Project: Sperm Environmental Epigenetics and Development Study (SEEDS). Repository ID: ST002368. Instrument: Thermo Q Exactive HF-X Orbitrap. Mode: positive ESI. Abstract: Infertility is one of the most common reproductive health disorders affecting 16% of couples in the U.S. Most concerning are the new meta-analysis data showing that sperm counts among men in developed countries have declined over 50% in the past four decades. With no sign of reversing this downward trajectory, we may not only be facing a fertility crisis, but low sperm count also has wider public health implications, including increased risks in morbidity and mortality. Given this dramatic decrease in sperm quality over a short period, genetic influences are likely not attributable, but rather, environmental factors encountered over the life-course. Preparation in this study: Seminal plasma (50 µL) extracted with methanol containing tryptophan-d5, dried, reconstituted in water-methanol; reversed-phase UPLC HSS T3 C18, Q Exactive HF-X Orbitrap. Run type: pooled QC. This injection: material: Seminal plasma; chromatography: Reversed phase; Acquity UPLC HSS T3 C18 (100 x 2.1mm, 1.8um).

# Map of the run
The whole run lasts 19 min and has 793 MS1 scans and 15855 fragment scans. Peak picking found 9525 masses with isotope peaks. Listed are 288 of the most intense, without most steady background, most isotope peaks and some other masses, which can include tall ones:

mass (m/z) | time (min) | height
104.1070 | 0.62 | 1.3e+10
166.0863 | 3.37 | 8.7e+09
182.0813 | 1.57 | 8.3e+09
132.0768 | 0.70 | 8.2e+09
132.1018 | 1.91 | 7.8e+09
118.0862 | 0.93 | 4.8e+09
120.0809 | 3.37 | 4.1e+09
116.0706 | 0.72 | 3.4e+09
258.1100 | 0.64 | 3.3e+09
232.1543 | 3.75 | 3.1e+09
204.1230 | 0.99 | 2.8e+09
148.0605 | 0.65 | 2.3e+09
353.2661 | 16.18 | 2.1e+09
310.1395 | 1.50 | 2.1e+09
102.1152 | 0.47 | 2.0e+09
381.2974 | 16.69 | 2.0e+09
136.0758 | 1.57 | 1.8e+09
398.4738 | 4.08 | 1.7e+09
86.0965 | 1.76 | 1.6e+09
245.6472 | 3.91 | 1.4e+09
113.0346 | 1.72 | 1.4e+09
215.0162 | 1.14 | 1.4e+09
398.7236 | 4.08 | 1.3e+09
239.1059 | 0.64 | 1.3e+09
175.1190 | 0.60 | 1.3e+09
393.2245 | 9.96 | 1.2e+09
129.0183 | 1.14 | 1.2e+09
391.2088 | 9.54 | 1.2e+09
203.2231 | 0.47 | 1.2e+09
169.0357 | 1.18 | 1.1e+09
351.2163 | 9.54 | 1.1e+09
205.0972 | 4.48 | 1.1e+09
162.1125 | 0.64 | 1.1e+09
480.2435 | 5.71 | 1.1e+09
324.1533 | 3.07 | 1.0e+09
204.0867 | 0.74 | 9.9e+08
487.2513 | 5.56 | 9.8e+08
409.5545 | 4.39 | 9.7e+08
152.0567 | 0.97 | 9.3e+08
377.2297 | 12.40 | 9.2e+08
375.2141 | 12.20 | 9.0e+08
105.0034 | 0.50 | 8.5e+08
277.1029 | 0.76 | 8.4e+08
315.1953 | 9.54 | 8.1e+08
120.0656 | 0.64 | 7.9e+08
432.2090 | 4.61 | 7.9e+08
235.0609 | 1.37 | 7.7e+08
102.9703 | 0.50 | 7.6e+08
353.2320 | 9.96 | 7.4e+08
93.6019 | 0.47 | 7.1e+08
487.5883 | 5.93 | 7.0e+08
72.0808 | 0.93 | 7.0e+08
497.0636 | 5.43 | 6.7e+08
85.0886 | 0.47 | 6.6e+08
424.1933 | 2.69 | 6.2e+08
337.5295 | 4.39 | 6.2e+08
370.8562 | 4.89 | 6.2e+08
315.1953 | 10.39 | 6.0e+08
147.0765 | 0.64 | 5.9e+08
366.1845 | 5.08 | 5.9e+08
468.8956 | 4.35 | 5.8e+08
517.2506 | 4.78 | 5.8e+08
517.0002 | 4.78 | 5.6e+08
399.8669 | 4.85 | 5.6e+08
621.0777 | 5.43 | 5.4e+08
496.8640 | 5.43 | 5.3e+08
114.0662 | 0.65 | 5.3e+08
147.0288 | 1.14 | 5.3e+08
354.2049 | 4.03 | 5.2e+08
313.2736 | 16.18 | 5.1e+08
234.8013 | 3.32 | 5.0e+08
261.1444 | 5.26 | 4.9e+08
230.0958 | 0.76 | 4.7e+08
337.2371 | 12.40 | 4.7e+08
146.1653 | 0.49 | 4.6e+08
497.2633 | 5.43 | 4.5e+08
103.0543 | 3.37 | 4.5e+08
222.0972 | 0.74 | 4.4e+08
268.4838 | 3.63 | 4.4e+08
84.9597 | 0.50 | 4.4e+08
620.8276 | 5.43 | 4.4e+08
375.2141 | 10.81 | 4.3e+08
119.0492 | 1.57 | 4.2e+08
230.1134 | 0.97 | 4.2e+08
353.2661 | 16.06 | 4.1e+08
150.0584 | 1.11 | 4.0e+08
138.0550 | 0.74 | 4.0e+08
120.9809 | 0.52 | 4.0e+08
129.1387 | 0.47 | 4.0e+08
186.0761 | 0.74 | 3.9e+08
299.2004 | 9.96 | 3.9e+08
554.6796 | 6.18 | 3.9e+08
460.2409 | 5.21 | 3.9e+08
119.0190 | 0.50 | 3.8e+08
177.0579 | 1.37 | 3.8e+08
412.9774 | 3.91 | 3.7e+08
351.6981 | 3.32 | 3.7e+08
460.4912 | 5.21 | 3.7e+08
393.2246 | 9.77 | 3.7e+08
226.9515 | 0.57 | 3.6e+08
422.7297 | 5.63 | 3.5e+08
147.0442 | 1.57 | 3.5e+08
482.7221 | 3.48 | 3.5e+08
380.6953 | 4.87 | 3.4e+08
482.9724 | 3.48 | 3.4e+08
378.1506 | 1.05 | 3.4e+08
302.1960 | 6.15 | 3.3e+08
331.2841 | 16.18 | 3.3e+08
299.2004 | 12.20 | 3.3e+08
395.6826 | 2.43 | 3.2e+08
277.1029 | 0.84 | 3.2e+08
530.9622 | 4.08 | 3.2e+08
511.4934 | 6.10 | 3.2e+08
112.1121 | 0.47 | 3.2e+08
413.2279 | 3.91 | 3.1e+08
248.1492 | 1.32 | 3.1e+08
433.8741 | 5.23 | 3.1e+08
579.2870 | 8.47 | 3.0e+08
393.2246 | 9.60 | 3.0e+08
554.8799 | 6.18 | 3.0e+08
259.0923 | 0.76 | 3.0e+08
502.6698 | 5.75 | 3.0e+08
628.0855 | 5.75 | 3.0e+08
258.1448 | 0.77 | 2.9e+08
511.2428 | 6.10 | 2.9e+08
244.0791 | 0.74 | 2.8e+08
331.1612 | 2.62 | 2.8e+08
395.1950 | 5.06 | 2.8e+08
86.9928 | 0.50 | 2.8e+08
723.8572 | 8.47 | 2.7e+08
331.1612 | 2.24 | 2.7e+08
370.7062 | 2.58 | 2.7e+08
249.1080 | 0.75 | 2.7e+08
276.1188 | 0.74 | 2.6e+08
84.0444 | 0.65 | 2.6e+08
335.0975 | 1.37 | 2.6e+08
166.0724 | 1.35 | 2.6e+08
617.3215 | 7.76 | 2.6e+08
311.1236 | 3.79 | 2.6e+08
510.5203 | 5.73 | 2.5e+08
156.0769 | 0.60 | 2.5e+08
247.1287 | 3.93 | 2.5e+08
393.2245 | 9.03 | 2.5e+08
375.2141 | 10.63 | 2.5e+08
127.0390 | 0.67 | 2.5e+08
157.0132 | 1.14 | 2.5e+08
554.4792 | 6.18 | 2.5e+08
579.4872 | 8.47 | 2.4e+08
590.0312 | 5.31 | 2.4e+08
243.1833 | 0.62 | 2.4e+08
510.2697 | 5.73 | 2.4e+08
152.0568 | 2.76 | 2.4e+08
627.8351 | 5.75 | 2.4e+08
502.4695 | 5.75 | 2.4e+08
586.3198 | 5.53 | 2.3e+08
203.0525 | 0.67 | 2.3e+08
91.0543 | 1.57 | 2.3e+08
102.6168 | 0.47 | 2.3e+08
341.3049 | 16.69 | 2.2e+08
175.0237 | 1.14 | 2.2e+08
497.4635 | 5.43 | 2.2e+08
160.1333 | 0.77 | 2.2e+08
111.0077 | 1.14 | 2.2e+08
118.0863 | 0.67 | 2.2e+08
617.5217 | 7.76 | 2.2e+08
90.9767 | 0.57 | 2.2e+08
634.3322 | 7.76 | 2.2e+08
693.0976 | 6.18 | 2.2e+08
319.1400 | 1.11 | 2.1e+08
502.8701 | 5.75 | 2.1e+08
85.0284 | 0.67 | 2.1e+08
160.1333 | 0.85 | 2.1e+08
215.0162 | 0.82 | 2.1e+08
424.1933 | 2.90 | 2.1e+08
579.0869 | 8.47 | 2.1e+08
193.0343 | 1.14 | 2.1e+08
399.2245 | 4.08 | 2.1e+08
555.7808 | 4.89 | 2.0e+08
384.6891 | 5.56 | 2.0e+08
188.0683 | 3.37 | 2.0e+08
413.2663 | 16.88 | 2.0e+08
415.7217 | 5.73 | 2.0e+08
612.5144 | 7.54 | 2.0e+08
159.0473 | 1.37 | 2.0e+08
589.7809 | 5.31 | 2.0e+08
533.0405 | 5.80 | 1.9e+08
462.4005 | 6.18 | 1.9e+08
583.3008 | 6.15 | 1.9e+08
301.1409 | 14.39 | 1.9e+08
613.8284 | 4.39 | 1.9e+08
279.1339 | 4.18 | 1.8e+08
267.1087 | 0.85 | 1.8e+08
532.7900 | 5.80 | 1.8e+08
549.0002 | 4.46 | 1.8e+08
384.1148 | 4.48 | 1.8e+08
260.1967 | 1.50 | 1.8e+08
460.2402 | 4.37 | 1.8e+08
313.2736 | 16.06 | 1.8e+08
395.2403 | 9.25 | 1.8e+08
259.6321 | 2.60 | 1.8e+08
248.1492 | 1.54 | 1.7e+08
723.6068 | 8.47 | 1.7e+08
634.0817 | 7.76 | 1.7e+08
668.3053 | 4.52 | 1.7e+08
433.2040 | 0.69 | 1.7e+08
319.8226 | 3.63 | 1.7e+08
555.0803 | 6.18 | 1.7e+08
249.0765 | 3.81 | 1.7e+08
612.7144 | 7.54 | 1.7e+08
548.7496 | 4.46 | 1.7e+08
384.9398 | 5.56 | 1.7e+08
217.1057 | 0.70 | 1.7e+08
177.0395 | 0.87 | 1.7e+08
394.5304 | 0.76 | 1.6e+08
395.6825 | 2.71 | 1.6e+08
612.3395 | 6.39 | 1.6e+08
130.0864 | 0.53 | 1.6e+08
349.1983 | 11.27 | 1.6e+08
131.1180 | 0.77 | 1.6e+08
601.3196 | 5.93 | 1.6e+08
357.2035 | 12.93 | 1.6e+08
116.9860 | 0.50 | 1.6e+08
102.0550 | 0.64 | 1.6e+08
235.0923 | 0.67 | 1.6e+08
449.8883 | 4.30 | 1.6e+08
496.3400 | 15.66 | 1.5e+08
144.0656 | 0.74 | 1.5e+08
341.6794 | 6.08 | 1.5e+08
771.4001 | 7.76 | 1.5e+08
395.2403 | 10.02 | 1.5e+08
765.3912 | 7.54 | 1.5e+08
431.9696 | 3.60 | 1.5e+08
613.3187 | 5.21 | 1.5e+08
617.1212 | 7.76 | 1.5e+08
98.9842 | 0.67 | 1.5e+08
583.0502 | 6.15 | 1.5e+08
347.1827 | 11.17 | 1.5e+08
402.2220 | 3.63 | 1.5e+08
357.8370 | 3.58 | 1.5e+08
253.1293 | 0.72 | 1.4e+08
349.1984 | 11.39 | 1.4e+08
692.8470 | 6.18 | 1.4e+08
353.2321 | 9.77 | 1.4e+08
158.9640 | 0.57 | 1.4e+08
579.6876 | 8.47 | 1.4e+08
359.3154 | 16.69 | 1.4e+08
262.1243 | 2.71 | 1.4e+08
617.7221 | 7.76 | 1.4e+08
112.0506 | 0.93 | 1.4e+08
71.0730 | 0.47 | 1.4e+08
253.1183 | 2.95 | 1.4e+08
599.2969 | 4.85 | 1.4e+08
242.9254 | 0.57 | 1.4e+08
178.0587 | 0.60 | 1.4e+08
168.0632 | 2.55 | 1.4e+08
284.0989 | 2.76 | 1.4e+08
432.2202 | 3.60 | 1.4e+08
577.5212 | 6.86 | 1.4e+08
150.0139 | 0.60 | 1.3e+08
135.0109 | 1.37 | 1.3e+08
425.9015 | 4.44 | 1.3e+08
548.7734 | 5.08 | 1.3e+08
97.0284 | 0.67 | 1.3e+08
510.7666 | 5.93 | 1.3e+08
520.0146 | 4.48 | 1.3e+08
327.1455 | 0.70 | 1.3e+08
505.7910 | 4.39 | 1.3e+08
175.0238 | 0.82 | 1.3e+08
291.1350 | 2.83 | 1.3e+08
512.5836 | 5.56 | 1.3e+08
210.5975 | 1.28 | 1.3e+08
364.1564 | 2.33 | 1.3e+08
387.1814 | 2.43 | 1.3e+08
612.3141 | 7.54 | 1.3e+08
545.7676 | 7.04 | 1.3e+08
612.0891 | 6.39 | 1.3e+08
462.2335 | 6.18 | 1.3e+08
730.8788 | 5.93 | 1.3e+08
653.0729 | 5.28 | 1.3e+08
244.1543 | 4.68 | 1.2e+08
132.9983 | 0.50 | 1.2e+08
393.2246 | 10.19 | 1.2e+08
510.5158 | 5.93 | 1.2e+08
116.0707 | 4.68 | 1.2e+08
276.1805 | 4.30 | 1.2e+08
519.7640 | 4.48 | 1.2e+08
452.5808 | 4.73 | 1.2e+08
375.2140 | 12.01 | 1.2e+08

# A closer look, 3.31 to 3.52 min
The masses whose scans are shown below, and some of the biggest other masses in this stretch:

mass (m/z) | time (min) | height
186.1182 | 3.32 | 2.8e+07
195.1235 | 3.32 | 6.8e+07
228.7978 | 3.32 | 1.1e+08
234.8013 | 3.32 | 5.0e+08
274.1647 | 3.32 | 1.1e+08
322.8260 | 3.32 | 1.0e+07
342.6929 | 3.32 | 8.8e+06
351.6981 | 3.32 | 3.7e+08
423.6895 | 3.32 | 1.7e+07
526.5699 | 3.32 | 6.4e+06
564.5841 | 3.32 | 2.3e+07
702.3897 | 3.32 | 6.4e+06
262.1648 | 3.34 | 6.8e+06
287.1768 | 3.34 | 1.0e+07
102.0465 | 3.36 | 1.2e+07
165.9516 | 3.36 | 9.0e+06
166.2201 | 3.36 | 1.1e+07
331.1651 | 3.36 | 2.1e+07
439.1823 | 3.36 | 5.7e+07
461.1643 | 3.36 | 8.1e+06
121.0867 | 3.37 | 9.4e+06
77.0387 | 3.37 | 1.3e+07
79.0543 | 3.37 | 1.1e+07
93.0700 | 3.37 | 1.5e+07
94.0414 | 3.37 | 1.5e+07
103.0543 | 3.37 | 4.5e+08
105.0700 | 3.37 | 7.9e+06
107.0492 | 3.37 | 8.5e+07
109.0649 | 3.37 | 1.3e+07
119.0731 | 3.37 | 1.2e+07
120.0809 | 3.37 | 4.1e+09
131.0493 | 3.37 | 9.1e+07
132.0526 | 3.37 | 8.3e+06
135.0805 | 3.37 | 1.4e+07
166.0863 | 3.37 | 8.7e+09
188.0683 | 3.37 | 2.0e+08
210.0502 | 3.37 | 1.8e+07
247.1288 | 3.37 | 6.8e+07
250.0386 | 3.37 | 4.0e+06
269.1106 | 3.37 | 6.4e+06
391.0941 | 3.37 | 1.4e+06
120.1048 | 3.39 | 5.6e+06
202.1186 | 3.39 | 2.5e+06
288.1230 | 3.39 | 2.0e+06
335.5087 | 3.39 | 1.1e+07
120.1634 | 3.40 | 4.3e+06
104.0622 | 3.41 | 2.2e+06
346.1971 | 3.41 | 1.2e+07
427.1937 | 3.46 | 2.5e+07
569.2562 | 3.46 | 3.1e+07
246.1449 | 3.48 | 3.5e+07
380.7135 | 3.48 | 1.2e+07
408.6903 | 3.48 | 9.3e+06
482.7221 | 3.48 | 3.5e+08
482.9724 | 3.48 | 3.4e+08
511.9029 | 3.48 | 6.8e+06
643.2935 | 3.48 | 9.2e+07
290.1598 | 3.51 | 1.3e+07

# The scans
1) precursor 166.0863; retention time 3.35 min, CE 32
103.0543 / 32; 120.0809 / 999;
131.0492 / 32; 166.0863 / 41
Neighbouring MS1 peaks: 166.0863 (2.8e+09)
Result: Level 2: Phenylalanine | C9H11NO2 | [M+H]+ | NC(Cc1ccccc1)C(=O)O. Class: Organic acids and derivatives / Carboxylic acids and derivatives.
Assigned peaks:
166.0863 C9H12NO2+ precursor
131.0492 C9H7O+ loss of H2O + NH3
120.0809 C8H10N+ loss of CH2O2
103.0543 C8H7+ loss of CH5NO2

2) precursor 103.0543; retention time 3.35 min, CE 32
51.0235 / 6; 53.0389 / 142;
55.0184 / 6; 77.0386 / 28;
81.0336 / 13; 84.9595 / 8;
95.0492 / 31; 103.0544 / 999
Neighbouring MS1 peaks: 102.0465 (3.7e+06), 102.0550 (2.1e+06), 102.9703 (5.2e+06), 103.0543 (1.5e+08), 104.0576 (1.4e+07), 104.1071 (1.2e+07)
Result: Composition C8H7+; not identified further. Possibly formed in the source. (p = 1.00).
Assigned peaks:
103.0544 C8H7+ precursor
77.0386 C6H5+ loss of C2H2
53.0389 C4H5+ loss of C4H2
51.0235 C4H3+ loss of C4H4

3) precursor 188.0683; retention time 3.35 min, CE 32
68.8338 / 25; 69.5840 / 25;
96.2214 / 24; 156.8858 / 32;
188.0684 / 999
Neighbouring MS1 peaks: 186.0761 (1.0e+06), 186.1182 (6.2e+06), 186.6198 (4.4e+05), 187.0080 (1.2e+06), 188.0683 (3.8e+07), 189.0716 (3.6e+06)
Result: Elutes with scan 1, and the two masses fit one molecule, C9H11NO2, as [M+H]+ there and [M+Na]+ here. That would make the ion C9H11NNaO2+.

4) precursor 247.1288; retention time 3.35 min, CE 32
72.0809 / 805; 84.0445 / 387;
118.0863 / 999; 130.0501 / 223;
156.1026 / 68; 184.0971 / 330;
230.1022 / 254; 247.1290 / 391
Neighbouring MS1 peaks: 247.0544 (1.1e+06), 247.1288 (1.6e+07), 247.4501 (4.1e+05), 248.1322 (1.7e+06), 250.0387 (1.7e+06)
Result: Composition C10H19N2O5+; not identified further. (p = 1.00). Class: Carboxylic acids and derivatives.
Assigned peaks:
247.1290 C10H19N2O5+ precursor
230.1022 C10H16NO5+ loss of NH3
184.0971 C9H14NO3+ loss of CH5NO2
156.1026 C8H14NO2+ loss of C2H5NO3
130.0501 C5H8NO3+
118.0863 C5H12NO2+
84.0445 C4H6NO+
72.0809 C4H10N+

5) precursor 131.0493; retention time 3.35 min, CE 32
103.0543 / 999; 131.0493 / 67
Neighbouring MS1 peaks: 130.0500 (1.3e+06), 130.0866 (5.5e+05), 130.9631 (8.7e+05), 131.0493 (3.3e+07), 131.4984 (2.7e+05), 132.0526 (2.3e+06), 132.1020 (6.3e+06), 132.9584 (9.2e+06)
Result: Composition C9H7O+; not identified further. (p = 0.99).
Assigned peaks:
131.0493 C9H7O+ precursor
103.0543 C8H7+ loss of CO

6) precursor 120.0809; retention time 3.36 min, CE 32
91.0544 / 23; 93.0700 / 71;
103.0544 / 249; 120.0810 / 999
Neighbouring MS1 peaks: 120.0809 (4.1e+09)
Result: Comes out with scan 1, which has this ion among its fragments, so it may be a piece broken off in the ion source. From this scan alone: Composition C8H10N+; not identified further. Possibly formed in the source. (p = 1.00).
Assigned peaks:
120.0810 C8H10N+ precursor
103.0544 C8H7+ loss of NH3
93.0700 C7H9+ loss of HCN
91.0544 C7H7+ loss of CH3N

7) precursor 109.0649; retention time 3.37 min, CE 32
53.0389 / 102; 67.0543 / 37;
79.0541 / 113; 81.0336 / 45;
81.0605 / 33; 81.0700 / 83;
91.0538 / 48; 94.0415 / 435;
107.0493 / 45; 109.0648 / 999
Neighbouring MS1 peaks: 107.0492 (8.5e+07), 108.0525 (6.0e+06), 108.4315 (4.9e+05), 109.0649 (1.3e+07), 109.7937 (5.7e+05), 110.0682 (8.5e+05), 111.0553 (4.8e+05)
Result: Ion C7H9O+, likely [M+H]+ of C7H8O; structure open. (p = 0.81).
Assigned peaks:
109.0648 C7H9O+ precursor
94.0415 C6H6O+•
91.0538 C7H7+ loss of H2O
81.0700 C6H9+ loss of CO
81.0336 C5H5O+ loss of C2H4
79.0541 C6H7+ loss of CH2O
67.0543 C5H7+ loss of C2H2O
53.0389 C4H5+ loss of C3H4O

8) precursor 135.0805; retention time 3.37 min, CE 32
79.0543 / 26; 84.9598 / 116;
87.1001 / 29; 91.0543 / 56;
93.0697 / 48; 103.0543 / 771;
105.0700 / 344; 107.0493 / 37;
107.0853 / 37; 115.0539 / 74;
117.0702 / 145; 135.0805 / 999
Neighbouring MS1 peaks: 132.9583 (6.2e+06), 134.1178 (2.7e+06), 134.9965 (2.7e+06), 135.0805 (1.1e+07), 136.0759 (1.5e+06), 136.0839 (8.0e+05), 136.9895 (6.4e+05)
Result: Composition C9H11O+; not identified further. (p = 1.00).
Assigned peaks:
135.0805 C9H11O+ precursor
117.0702 C9H9+ loss of H2O
107.0853 C8H11+ loss of CO
107.0493 C7H7O+ loss of C2H4
105.0700 C8H9+ loss of CH2O
103.0543 C8H7+ loss of CH4O
93.0697 C7H9+ loss of C2H2O
91.0543 C7H7+ loss of C2H4O

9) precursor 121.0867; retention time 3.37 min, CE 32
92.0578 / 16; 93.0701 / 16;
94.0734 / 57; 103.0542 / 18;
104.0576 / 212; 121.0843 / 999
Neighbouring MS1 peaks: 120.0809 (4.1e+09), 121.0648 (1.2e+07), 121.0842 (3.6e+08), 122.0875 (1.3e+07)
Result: No confident formula. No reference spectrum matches.

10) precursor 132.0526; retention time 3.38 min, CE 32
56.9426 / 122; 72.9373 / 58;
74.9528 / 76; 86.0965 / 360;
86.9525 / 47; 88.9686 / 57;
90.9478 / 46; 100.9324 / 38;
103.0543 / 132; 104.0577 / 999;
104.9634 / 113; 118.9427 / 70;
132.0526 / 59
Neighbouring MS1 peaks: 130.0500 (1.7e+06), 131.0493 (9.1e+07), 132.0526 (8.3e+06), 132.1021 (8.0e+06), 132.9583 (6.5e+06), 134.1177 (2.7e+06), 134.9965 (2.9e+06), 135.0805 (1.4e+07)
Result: Neutral losses: CO to 104.0577. No confident formula. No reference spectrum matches.

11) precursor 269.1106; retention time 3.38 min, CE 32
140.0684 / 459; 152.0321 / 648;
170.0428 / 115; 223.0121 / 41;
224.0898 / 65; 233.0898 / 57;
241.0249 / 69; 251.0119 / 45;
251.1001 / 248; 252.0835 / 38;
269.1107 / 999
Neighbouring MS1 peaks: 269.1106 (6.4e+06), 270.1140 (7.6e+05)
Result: Ion C10H18N2NaO5+, likely [M+Na]+ of C10H18N2O5; structure open. (p = 0.97). Class: Carboxylic acids and derivatives.
Assigned peaks:
269.1107 C10H18N2NaO5+ precursor
252.0835 C10H15NNaO5+ loss of NH3
251.1001 C10H16N2NaO4+ loss of H2O
224.0898 C9H15NNaO4+ loss of CH3NO
170.0428 C5H9NNaO4+ loss of C5H9NO
152.0321 C5H7NNaO3+
140.0684 C5H11NNaO2+
Possible structures for C10H18N2O5 [M+Na]+ (probability):
gamma-glutamylvaline, CC(C)C(NC(=O)CCC(N)C(=O)O)C(=O)O: 0.09
CC(C)C(N)C(=O)OC(=O)CCC(N)C(=O)O: 0.07
none of these: 0.84

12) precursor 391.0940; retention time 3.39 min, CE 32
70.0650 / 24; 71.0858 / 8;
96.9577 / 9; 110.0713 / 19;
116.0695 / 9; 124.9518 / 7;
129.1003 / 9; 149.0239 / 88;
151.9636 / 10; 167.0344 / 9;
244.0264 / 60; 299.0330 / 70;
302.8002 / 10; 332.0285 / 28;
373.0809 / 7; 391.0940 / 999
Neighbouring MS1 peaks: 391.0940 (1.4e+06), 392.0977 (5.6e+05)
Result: By mass alone: 110.0713 C5H8N3+, 71.0858 C5H11+, 70.0650 C4H8N+. No confident formula. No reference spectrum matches.

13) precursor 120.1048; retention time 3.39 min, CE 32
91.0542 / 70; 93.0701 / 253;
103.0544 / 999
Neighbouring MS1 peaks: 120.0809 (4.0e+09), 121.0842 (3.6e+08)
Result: No confident formula. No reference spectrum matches. The spectrum may be mixed.

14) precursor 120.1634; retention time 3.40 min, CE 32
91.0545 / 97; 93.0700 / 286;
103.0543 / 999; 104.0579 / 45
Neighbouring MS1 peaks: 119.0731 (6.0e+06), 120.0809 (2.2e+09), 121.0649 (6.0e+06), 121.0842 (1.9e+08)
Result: No confident formula. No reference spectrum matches. The spectrum may be mixed.

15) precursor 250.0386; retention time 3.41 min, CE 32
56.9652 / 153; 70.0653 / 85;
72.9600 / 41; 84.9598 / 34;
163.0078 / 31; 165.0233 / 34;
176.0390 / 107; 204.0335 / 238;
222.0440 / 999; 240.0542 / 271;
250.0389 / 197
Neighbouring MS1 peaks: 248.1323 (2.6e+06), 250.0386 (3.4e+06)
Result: Probably not a sample metabolite as such: calcium adduct ion, CaC10H12NO4+. (p = 0.67)

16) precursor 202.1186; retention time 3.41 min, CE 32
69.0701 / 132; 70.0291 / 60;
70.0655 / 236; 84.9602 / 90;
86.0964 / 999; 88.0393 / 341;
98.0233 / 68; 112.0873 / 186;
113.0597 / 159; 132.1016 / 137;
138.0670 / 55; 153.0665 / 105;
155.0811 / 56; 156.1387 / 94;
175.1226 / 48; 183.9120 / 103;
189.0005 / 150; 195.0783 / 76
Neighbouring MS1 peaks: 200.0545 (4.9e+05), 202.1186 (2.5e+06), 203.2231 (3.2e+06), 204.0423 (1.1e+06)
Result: Tentative composition C8H16N3O3+. (p = 0.58).
Assigned peaks:
155.0811 C7H11N2O2+ loss of CH5NO
153.0665 C7H9N2O2+
138.0670 C6H8N3O+
132.1016 C6H14NO2+ loss of C2H2N2O
113.0597 C6H9O2+ loss of C2H7N3O
112.0873 C5H10N3+ loss of C3H6O3
98.0233 C4H4NO2+
88.0393 C3H6NO2+
86.0964 C5H12N+
70.0655 C4H8N+
70.0291 C3H4NO+
69.0701 C5H9+

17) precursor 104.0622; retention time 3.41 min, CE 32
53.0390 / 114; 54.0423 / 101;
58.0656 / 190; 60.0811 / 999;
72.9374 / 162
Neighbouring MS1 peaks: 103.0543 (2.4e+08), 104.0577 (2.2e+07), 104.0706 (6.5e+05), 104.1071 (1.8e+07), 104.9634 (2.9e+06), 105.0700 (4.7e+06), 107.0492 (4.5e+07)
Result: No confident formula. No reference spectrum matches. The spectrum may be mixed.

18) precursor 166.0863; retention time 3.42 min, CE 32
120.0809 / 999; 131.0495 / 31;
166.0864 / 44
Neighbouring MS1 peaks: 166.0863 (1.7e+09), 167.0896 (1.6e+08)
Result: Level 2: Phenylalanine | C9H11NO2 | [M+H]+ | c1ccccc1CC(N)C(=O)O. Belongs to Organic acids and derivatives / Carboxylic acids and derivatives.
Assigned peaks:
166.0864 C9H12NO2+ precursor
131.0495 C9H7O+ loss of H2O + NH3
120.0809 C8H10N+ loss of CH2O2

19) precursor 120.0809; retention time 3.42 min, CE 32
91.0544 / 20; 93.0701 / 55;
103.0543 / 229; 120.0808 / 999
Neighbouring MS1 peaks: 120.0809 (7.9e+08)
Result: Elutes with scan 1, whose fragments include this mass, so it may be a piece formed before the scan. Going by this scan only: Composition C8H10N+; not identified further. Possibly formed in the source. (p = 1.00).
Assigned peaks:
120.0808 C8H10N+ precursor
103.0543 C8H7+ loss of NH3
93.0701 C7H9+ loss of HCN
91.0544 C7H7+ loss of CH3N

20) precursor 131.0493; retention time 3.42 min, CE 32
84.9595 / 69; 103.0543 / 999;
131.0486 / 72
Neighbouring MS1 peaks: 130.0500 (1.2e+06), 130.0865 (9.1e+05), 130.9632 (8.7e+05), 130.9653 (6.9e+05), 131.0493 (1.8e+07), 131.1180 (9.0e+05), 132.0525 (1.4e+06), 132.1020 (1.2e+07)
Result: Composition C9H7O+; not identified further. (p = 1.00).
Assigned peaks:
131.0486 C9H7O+ precursor
103.0543 C8H7+ loss of CO

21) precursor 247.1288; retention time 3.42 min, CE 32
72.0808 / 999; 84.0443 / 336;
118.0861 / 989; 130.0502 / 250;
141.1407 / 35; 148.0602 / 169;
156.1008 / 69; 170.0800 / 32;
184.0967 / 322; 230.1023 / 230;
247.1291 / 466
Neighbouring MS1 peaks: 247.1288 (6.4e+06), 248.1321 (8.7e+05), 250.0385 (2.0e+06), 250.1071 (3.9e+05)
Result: Comes out with scan 11, and together they fit one molecule, C10H18N2O5, as [M+Na]+ there and [M+H]+ here. That would make the ion C10H19N2O5+.
Assigned peaks:
247.1291 C10H19N2O5+ precursor
230.1023 C10H16NO5+ loss of NH3
184.0967 C9H14NO3+ loss of CH5NO2
148.0602 C5H10NO4+ loss of C5H9NO
130.0502 C5H8NO3+
118.0861 C5H12NO2+
84.0443 C4H6NO+
72.0808 C4H10N+

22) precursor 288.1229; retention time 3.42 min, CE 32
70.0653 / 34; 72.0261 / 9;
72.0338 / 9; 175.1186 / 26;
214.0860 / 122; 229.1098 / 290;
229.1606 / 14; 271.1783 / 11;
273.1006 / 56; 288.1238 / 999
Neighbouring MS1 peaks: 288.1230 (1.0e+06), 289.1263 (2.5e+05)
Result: Composition C16H18NO4+; not identified further. (p = 1.00).
Assigned peaks:
288.1238 C16H18NO4+ precursor
273.1006 C15H15NO4+•
229.1098 C14H15NO2+•
214.0860 C13H12NO2+ loss of C3H6O2
70.0653 C4H8N+

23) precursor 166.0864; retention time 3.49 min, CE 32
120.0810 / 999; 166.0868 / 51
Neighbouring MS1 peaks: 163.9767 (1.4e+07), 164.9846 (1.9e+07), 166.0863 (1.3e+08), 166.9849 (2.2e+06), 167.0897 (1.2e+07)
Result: Neutral formula C9H11NO2 ([M+H]+); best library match Phenylalanine, SMILES NC(Cc1ccccc1)C(=O)O. (Organic acids and derivatives / Carboxylic acids and derivatives).
Assigned peaks:
166.0868 C9H12NO2+ precursor
120.0810 C8H10N+ loss of CH2O2

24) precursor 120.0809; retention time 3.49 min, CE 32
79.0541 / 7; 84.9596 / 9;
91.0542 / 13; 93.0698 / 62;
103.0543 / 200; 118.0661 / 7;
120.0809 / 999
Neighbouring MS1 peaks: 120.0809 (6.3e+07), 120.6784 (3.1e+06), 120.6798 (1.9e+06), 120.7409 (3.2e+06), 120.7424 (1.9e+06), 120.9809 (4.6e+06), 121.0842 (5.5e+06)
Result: Comes out with scan 1, which has this ion among its fragments, so it may be a piece formed before the scan. Going by this scan only: Composition C8H10N+; not identified further. Possibly formed in the source. (p = 1.00).
Assigned peaks:
120.0809 C8H10N+ precursor
103.0543 C8H7+ loss of NH3
93.0698 C7H9+ loss of HCN
91.0542 C7H7+ loss of CH3N

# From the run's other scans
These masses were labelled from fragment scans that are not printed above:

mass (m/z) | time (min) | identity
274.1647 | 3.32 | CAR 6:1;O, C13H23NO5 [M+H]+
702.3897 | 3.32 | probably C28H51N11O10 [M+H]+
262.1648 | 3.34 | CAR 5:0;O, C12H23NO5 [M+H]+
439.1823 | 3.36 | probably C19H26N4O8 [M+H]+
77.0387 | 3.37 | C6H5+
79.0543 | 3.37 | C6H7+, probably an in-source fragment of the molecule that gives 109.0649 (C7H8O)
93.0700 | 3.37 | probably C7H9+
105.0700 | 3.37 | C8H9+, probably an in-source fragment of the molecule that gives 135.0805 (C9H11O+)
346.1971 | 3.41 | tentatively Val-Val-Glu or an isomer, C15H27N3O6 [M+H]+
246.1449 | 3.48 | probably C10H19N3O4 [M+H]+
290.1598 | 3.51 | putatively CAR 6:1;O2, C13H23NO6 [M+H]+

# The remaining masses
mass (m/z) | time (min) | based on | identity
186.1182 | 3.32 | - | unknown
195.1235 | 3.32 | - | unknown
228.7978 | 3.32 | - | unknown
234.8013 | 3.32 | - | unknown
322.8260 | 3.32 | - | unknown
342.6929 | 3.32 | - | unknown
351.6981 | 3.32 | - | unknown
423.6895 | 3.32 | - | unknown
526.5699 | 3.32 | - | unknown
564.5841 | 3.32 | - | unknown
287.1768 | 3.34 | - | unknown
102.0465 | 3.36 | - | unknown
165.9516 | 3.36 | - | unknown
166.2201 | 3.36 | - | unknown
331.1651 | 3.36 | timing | probably [2M+H]+ of the molecule that gives 166.0863 (putatively Phenylalanine)
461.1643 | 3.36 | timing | probably [M+Na]+ of the molecule that gives 439.1823 (C19H26N4O8)
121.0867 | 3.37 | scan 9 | unknown
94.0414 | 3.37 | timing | probably an in-source fragment of the molecule that gives 109.0649 (C7H8O)
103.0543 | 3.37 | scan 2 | C8H7+
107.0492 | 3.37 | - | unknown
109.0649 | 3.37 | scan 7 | probably C7H8O [M+H]+
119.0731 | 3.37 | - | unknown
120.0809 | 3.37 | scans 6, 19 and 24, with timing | C8H10N+, probably an in-source fragment of the molecule that gives 166.0863 (putatively Phenylalanine)
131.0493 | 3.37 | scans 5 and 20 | C9H7O+
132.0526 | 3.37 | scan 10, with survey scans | probably an isotope peak of 131.0493
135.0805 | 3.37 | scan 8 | C9H11O+
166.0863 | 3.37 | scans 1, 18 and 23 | putatively Phenylalanine, C9H11NO2 [M+H]+
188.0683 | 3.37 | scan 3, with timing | probably [M+Na]+ of the molecule that gives 166.0863 (putatively Phenylalanine)
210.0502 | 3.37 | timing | probably [M+2Na-H]+ of the molecule that gives 166.0863 (putatively Phenylalanine)
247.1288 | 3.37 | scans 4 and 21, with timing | probably [M+H]+ of the molecule that gives 269.1106 (C10H18N2O5)
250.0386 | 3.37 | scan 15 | probably a calcium adduct ion
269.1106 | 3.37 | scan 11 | probably C10H18N2O5 [M+Na]+
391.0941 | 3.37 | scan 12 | unknown
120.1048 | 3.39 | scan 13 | unknown
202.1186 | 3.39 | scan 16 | tentatively C8H16N3O3+
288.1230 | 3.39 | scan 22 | C16H18NO4+
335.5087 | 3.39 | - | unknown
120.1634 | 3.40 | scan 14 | unknown
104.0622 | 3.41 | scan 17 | unknown
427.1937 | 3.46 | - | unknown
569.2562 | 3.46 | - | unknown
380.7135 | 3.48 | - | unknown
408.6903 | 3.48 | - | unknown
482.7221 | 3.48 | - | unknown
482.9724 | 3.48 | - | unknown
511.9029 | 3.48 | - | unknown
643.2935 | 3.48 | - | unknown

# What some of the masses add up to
- At 3.36 min, 2 masses probably come from one molecule, C19H26N4O8: 439.1823 [M+H]+ and 461.1643 [M+Na]+.
- At 3.37 min, 5 masses probably come from one molecule, putatively Phenylalanine (C9H11NO2): 166.0863 [M+H]+, 188.0683 [M+Na]+, 210.0502 [M+2Na-H]+, 331.1651 [2M+H]+ and 120.0809 fragment.
- At 3.37 min, 3 masses probably come from one molecule, C7H8O: 109.0649 [M+H]+, 79.0543 fragment and 94.0414 fragment.
- At 3.37 min, 2 masses probably come from one molecule, C10H18N2O5: 269.1106 [M+Na]+ and 247.1288 [M+H]+.